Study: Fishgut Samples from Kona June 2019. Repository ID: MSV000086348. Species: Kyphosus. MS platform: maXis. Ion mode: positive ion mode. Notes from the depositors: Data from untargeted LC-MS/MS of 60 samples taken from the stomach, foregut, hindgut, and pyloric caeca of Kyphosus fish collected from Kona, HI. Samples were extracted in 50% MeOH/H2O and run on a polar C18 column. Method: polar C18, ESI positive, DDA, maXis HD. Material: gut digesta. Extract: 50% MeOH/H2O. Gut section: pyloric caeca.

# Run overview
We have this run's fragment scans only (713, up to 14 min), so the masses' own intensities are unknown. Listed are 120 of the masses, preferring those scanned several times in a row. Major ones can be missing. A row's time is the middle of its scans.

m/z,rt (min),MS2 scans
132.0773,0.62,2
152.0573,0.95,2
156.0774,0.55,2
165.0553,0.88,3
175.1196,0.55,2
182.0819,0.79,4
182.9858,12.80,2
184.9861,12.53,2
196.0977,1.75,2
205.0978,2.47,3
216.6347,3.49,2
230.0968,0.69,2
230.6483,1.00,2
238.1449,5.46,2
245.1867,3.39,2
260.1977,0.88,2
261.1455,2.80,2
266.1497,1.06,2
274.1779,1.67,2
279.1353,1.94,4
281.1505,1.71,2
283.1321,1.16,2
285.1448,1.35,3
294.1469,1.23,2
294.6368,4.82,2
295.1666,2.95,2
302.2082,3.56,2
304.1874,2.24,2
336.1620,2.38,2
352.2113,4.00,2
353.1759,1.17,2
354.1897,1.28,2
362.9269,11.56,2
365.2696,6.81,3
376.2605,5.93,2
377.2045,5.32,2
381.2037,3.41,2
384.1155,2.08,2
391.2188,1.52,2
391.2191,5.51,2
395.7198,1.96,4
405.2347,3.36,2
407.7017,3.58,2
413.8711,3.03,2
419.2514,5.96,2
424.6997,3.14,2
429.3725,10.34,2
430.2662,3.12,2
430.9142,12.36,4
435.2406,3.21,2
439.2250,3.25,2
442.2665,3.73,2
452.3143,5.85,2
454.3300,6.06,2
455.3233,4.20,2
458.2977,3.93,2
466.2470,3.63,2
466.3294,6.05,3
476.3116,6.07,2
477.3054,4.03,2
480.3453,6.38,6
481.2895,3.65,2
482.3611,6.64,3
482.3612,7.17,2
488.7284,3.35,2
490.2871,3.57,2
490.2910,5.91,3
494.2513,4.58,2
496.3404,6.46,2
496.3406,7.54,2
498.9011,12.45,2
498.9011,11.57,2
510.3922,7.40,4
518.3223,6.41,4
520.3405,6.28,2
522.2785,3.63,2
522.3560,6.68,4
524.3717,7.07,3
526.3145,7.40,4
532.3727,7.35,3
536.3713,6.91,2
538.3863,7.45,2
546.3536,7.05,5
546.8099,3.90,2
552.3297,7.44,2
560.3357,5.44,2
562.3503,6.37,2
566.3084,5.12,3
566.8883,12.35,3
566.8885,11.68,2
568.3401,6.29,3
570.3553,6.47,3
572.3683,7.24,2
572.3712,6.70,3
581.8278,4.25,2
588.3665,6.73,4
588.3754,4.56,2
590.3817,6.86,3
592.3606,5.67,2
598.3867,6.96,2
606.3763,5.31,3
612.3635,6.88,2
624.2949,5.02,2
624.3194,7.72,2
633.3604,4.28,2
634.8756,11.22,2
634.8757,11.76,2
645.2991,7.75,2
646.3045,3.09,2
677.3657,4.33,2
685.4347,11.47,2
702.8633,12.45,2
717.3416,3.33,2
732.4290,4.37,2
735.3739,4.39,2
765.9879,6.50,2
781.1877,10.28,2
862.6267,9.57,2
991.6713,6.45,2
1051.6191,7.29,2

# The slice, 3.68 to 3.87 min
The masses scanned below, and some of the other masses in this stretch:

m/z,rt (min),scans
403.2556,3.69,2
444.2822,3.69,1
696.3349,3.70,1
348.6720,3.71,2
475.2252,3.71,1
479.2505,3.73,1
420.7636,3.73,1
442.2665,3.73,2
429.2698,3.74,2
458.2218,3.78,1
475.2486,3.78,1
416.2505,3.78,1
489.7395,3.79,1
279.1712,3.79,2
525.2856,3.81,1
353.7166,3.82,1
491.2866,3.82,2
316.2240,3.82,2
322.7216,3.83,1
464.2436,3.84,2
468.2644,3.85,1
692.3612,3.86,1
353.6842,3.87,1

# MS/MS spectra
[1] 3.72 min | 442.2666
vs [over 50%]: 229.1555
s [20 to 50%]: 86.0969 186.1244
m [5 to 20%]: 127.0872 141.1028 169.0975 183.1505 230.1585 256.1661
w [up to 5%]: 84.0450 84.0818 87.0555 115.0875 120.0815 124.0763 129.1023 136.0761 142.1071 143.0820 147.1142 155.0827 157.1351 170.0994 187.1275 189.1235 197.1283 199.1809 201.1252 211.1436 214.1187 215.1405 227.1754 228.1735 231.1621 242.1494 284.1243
Likely formula C20H35N5O6 ([M+H]+, ion C20H36N5O6+).
Possible structures for C20H35N5O6 [M+H]+ (probability):
- CCC(C)C(NC(=O)C1CCCN1C(=O)C(NC(=O)C(N)CC(N)=O)C(C)C)C(=O)O (in silico) (0.12)
- CC(C)CC(NC(=O)C1CCCN1C(=O)C(NC(=O)C(N)CC(N)=O)C(C)C)C(=O)O (in silico) (0.06)
- none of these (0.82)

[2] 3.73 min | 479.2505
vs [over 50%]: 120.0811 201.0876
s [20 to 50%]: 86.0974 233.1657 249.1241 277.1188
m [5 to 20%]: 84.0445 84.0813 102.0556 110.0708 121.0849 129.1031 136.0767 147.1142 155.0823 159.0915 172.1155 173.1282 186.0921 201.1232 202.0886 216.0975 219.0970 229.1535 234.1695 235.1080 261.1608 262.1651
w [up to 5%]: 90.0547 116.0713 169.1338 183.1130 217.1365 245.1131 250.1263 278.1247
[M+H]+ of C23H34N4O7; a weak lead is Glu-Leu-Phe-Ala, CC(C)CC(NC(=O)C(N)CCC(=O)O)C(=O)NC(Cc1ccccc1)C(=O)NC(C)C(=O)O or something close to it.

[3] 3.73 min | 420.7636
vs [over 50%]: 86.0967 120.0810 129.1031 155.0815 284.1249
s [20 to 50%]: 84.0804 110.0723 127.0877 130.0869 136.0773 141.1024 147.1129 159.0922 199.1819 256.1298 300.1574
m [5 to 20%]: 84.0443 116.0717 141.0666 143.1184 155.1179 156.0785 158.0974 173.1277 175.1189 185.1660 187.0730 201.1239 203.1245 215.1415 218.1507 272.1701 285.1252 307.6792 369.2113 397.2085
Small ions: 159.0922 C10H11N2+, 147.1129 C6H15N2O2+, 130.0869 C6H12NO2+, 86.0967 C5H12N+, 84.0804 C5H10N+. Possible markers: 159.0922 (tryptophan immonium), 86.0967 (leucine or isoleucine immonium), 84.0804 (lysine or pipecolate immonium).

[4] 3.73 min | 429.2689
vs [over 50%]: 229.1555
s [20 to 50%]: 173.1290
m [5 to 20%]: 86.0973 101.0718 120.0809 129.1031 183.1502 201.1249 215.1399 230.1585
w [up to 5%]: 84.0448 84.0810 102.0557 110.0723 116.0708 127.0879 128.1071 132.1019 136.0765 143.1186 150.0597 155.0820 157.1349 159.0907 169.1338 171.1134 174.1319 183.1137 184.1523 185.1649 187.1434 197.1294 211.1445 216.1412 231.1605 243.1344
Likely formula C20H36N4O6 ([M+H]+, ion C20H37N4O6+).
Possible structures for C20H36N4O6 [M+H]+ (probability):
- CCC(C)C(NC(=O)C1CCCN1C(=O)C(NC(=O)C(N)C(C)O)C(C)C)C(=O)O (in silico) (0.07)
- CC(C)CC(NC(=O)C1CCCN1C(=O)C(NC(=O)C(N)C(C)O)C(C)C)C(=O)O (in silico) (0.06)
- none of these (0.87)

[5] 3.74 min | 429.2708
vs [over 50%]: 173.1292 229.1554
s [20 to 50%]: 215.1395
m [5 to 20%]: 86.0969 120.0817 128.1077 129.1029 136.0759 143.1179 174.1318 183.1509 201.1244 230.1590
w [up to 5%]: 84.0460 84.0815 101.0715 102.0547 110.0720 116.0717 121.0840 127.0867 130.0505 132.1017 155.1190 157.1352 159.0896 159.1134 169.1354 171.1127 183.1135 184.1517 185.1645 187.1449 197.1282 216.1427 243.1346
Likely formula C20H36N4O6 ([M+H]+, ion C20H37N4O6+).
Possible structures for C20H36N4O6 [M+H]+ (probability):
- CCC(C)C(NC(=O)C1CCCN1C(=O)C(NC(=O)C(N)C(C)O)C(C)C)C(=O)O (in silico) (0.07)
- CC(C)CC(NC(=O)C1CCCN1C(=O)C(NC(=O)C(N)C(C)O)C(C)C)C(=O)O (in silico) (0.06)
- none of these (0.87)

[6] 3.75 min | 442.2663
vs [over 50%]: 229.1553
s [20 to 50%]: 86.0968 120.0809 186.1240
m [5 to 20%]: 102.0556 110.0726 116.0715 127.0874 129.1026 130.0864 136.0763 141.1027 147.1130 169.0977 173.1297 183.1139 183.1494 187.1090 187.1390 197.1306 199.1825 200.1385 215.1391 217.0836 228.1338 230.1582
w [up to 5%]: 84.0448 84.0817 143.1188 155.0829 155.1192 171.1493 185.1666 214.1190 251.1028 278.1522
Likely formula C20H35N5O6 ([M+H]+, ion C20H36N5O6+). A better scan would help confirm this.
Possible structures for C20H35N5O6 [M+H]+ (probability):
- CCC(C)C(NC(=O)C1CCCN1C(=O)C(NC(=O)C(N)CC(N)=O)C(C)C)C(=O)O (in silico) (0.09)
- CC(C)CC(NC(=O)C1CCCN1C(=O)C(NC(=O)C(N)CC(N)=O)C(C)C)C(=O)O (in silico) (0.06)
- none of these (0.85)

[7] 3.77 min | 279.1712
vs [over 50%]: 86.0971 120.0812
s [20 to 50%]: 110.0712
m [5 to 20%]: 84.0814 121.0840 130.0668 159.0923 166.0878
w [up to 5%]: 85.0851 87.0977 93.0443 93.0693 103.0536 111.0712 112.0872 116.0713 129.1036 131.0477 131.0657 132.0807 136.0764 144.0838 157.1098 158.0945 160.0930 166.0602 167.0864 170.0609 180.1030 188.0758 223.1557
Diagnostic: 86.0971 leucine/isoleucine immonium. Tentative: H-Leu-Phe-OH (C15H22N2O3, [M+H]+), CC(C)CC(N)C(=O)NC(Cc1ccccc1)C(=O)O, or a close isomer. Compound class: Carboxylic acids and derivatives.

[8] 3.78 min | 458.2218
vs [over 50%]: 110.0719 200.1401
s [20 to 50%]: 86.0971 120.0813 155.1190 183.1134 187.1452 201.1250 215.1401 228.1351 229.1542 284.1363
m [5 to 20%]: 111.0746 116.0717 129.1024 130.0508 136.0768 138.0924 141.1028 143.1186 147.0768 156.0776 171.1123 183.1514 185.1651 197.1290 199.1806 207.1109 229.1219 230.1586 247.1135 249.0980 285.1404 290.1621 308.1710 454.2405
Formula candidates: C23H32N5O3S+ 0.08. Small ions: 155.1190 C8H15N2O+, 147.0768 C5H11N2O3+, 136.0768 C8H10NO+, 116.0717 C5H10NO2+, 86.0971 C5H12N+. Possible markers: 86.0971 (leucine or isoleucine immonium).

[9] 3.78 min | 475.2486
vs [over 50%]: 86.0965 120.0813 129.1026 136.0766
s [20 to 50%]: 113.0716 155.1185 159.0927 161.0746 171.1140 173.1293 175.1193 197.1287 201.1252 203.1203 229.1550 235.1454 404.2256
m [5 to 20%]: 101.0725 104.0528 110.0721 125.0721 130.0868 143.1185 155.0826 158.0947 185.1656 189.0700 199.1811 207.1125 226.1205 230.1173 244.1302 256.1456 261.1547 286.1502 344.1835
Formula candidates: C22H39N2O7S+ 0.11. Small ions: 159.0927 C10H11N2+, 136.0766 C8H10NO+, 125.0721 C6H9N2O+, 113.0716 C5H9N2O+, 86.0965 C5H12N+. Possible markers: 159.0927 (tryptophan immonium), 136.0766 (tyrosine immonium), 86.0965 (leucine or isoleucine immonium).

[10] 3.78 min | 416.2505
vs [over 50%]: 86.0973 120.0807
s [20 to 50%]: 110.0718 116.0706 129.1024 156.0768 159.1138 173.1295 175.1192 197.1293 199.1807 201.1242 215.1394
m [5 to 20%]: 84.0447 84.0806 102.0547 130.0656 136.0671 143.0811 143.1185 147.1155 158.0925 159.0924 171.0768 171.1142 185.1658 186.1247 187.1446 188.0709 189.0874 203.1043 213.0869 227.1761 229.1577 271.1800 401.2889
Formula candidates: C18H34N5O6+ 0.13. Small ions: 171.0768 C7H11N2O3+, 156.0768 C6H10N3O2+, 116.0706 C5H10NO2+, 86.0973 C5H12N+, 84.0806 C5H10N+. Possible markers: 86.0973 (leucine or isoleucine immonium), 84.0806 (lysine or pipecolate immonium).

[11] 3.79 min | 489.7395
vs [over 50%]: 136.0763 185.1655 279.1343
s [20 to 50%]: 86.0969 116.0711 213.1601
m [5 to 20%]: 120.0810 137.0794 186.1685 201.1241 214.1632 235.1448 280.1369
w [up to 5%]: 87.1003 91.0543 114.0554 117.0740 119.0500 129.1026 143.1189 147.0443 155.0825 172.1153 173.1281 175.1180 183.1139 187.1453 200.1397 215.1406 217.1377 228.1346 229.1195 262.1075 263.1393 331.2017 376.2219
Small ions: 116.0711 C5H10NO2+, 86.0969 C5H12N+. Possible markers: 86.0969 (leucine or isoleucine immonium).

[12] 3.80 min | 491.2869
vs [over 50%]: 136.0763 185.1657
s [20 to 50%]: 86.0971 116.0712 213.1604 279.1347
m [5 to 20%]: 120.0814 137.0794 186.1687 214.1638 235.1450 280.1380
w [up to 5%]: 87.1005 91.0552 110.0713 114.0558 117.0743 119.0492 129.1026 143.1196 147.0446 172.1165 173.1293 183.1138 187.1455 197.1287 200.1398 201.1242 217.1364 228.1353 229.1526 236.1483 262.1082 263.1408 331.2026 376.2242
Likely formula C25H38N4O6 ([M+H]+, ion C25H39N4O6+). Class: Polypeptides.
Possible structures for C25H38N4O6 [M+H]+ (probability):
- CC(C)CC(N)C(=O)NC(C(=O)NC(Cc1ccc(O)cc1)C(=O)N1CCCC1C(=O)O)C(C)C (in silico) (0.08)
- CCC(C)C(N)C(=O)NC(C(=O)NC(Cc1ccc(O)cc1)C(=O)N1CCCC1C(=O)O)C(C)C (in silico) (0.03)
- none of these (0.89)

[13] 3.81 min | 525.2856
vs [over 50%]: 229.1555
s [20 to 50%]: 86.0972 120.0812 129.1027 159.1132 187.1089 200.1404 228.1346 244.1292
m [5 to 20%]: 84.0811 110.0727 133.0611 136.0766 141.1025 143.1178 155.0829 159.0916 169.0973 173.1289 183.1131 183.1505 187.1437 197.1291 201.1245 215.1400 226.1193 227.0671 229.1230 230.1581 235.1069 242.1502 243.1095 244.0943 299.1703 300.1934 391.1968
Small ions: 159.0916 C10H11N2+, 136.0766 C8H10NO+, 86.0972 C5H12N+, 84.0811 C5H10N+. Possible markers: 136.0766 (tyrosine immonium), 86.0972 (leucine or isoleucine immonium).

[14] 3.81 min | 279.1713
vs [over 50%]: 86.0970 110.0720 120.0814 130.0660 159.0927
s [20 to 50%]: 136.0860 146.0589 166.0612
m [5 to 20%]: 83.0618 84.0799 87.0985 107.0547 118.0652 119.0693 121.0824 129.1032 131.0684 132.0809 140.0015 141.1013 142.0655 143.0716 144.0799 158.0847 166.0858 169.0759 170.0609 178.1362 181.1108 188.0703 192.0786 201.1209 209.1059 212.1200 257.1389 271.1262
Assigned product ions: 159.0927 C10H11N2+, 132.0809 C9H10N+, 130.0660 C9H8N+, 86.0970 C5H12N+. Likely formula C15H22N2O3 ([M+H]+, ion C15H23N2O3+). Class: Carboxylic acids and derivatives.

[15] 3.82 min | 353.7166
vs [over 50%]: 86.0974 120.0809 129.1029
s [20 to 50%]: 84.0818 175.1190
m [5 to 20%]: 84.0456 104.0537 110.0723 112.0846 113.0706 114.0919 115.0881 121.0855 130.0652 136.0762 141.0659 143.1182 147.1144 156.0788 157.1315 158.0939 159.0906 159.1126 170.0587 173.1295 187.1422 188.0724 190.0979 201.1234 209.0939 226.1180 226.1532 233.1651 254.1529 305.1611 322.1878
Small ions: 141.0659 C6H9N2O2+, 113.0706 C5H9N2O+, 86.0974 C5H12N+, 84.0818 C5H10N+, 84.0456 C4H6NO+. Possible markers: 86.0974 (leucine or isoleucine immonium), 84.0818 (lysine or pipecolate immonium).

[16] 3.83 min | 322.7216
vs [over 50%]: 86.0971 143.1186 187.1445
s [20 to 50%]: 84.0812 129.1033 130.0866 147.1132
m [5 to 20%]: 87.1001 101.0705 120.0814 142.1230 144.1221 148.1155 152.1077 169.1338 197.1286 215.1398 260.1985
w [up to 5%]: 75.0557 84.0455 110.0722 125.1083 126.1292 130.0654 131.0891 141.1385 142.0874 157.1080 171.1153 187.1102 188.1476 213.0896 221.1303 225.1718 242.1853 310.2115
Small ions: 101.0705 C4H9N2O+, 86.0971 C5H12N+, 84.0812 C5H10N+. Possible markers: 86.0971 (leucine or isoleucine immonium), 84.0812 (lysine or pipecolate immonium).

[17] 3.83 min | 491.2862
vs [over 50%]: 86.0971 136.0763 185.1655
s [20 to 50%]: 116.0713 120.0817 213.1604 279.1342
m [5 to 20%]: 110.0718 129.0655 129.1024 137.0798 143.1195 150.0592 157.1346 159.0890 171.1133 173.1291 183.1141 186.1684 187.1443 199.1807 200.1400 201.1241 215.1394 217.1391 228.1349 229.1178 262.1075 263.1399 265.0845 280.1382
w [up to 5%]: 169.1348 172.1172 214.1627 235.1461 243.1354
Assigned ions: 279.1342 C14H19N2O4+, 185.1655 C10H21N2O+, 136.0763 C8H10NO+, 86.0971 C5H12N+. Likely formula C25H38N4O6 ([M+H]+, ion C25H39N4O6+).

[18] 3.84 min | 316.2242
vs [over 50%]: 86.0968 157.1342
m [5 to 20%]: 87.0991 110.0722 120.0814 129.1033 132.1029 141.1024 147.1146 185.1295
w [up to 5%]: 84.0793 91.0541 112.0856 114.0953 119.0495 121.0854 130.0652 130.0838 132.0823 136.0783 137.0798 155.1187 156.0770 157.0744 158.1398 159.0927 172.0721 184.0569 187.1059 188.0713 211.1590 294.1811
Likely formula C15H29N3O4 ([M+H]+, ion C15H30N3O4+).
Possible structures for C15H29N3O4 [M+H]+ (probability):
- Ala-Ile-Ile, CCC(C)C(NC(=O)C(NC(=O)C(C)N)C(C)CC)C(=O)O (0.08)
- Ala-Ile-Leu, CCC(C)C(NC(=O)C(C)N)C(=O)NC(CC(C)C)C(=O)O (0.06)
- Ala-Leu-Ile, CCC(C)C(NC(=O)C(CC(C)C)NC(=O)C(C)N)C(=O)O (0.05)
- Ala-Leu-Leu, CC(C)CC(NC(=O)C(CC(C)C)NC(=O)C(C)N)C(=O)O (0.03)
- none of these (0.78)

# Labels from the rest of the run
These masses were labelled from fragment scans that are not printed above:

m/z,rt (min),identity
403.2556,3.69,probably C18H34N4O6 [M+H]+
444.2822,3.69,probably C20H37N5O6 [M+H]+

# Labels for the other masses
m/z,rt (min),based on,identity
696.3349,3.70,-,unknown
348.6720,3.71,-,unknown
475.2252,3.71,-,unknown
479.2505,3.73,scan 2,"tentatively Glu-Leu-Phe-Ala or an isomer, C23H34N4O7 [M+H]+"
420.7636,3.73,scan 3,unknown
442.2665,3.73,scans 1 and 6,probably C20H35N5O6 [M+H]+
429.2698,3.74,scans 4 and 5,probably C20H36N4O6 [M+H]+
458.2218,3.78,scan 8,unknown
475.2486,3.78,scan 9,unknown
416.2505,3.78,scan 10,unknown
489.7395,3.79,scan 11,unknown
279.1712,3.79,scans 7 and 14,"tentatively H-Leu-Phe-OH or an isomer, C15H22N2O3 [M+H]+"
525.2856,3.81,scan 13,unknown
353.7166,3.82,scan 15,unknown
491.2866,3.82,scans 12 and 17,probably C25H38N4O6 [M+H]+
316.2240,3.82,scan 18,probably C15H29N3O4 [M+H]+
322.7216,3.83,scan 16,unknown
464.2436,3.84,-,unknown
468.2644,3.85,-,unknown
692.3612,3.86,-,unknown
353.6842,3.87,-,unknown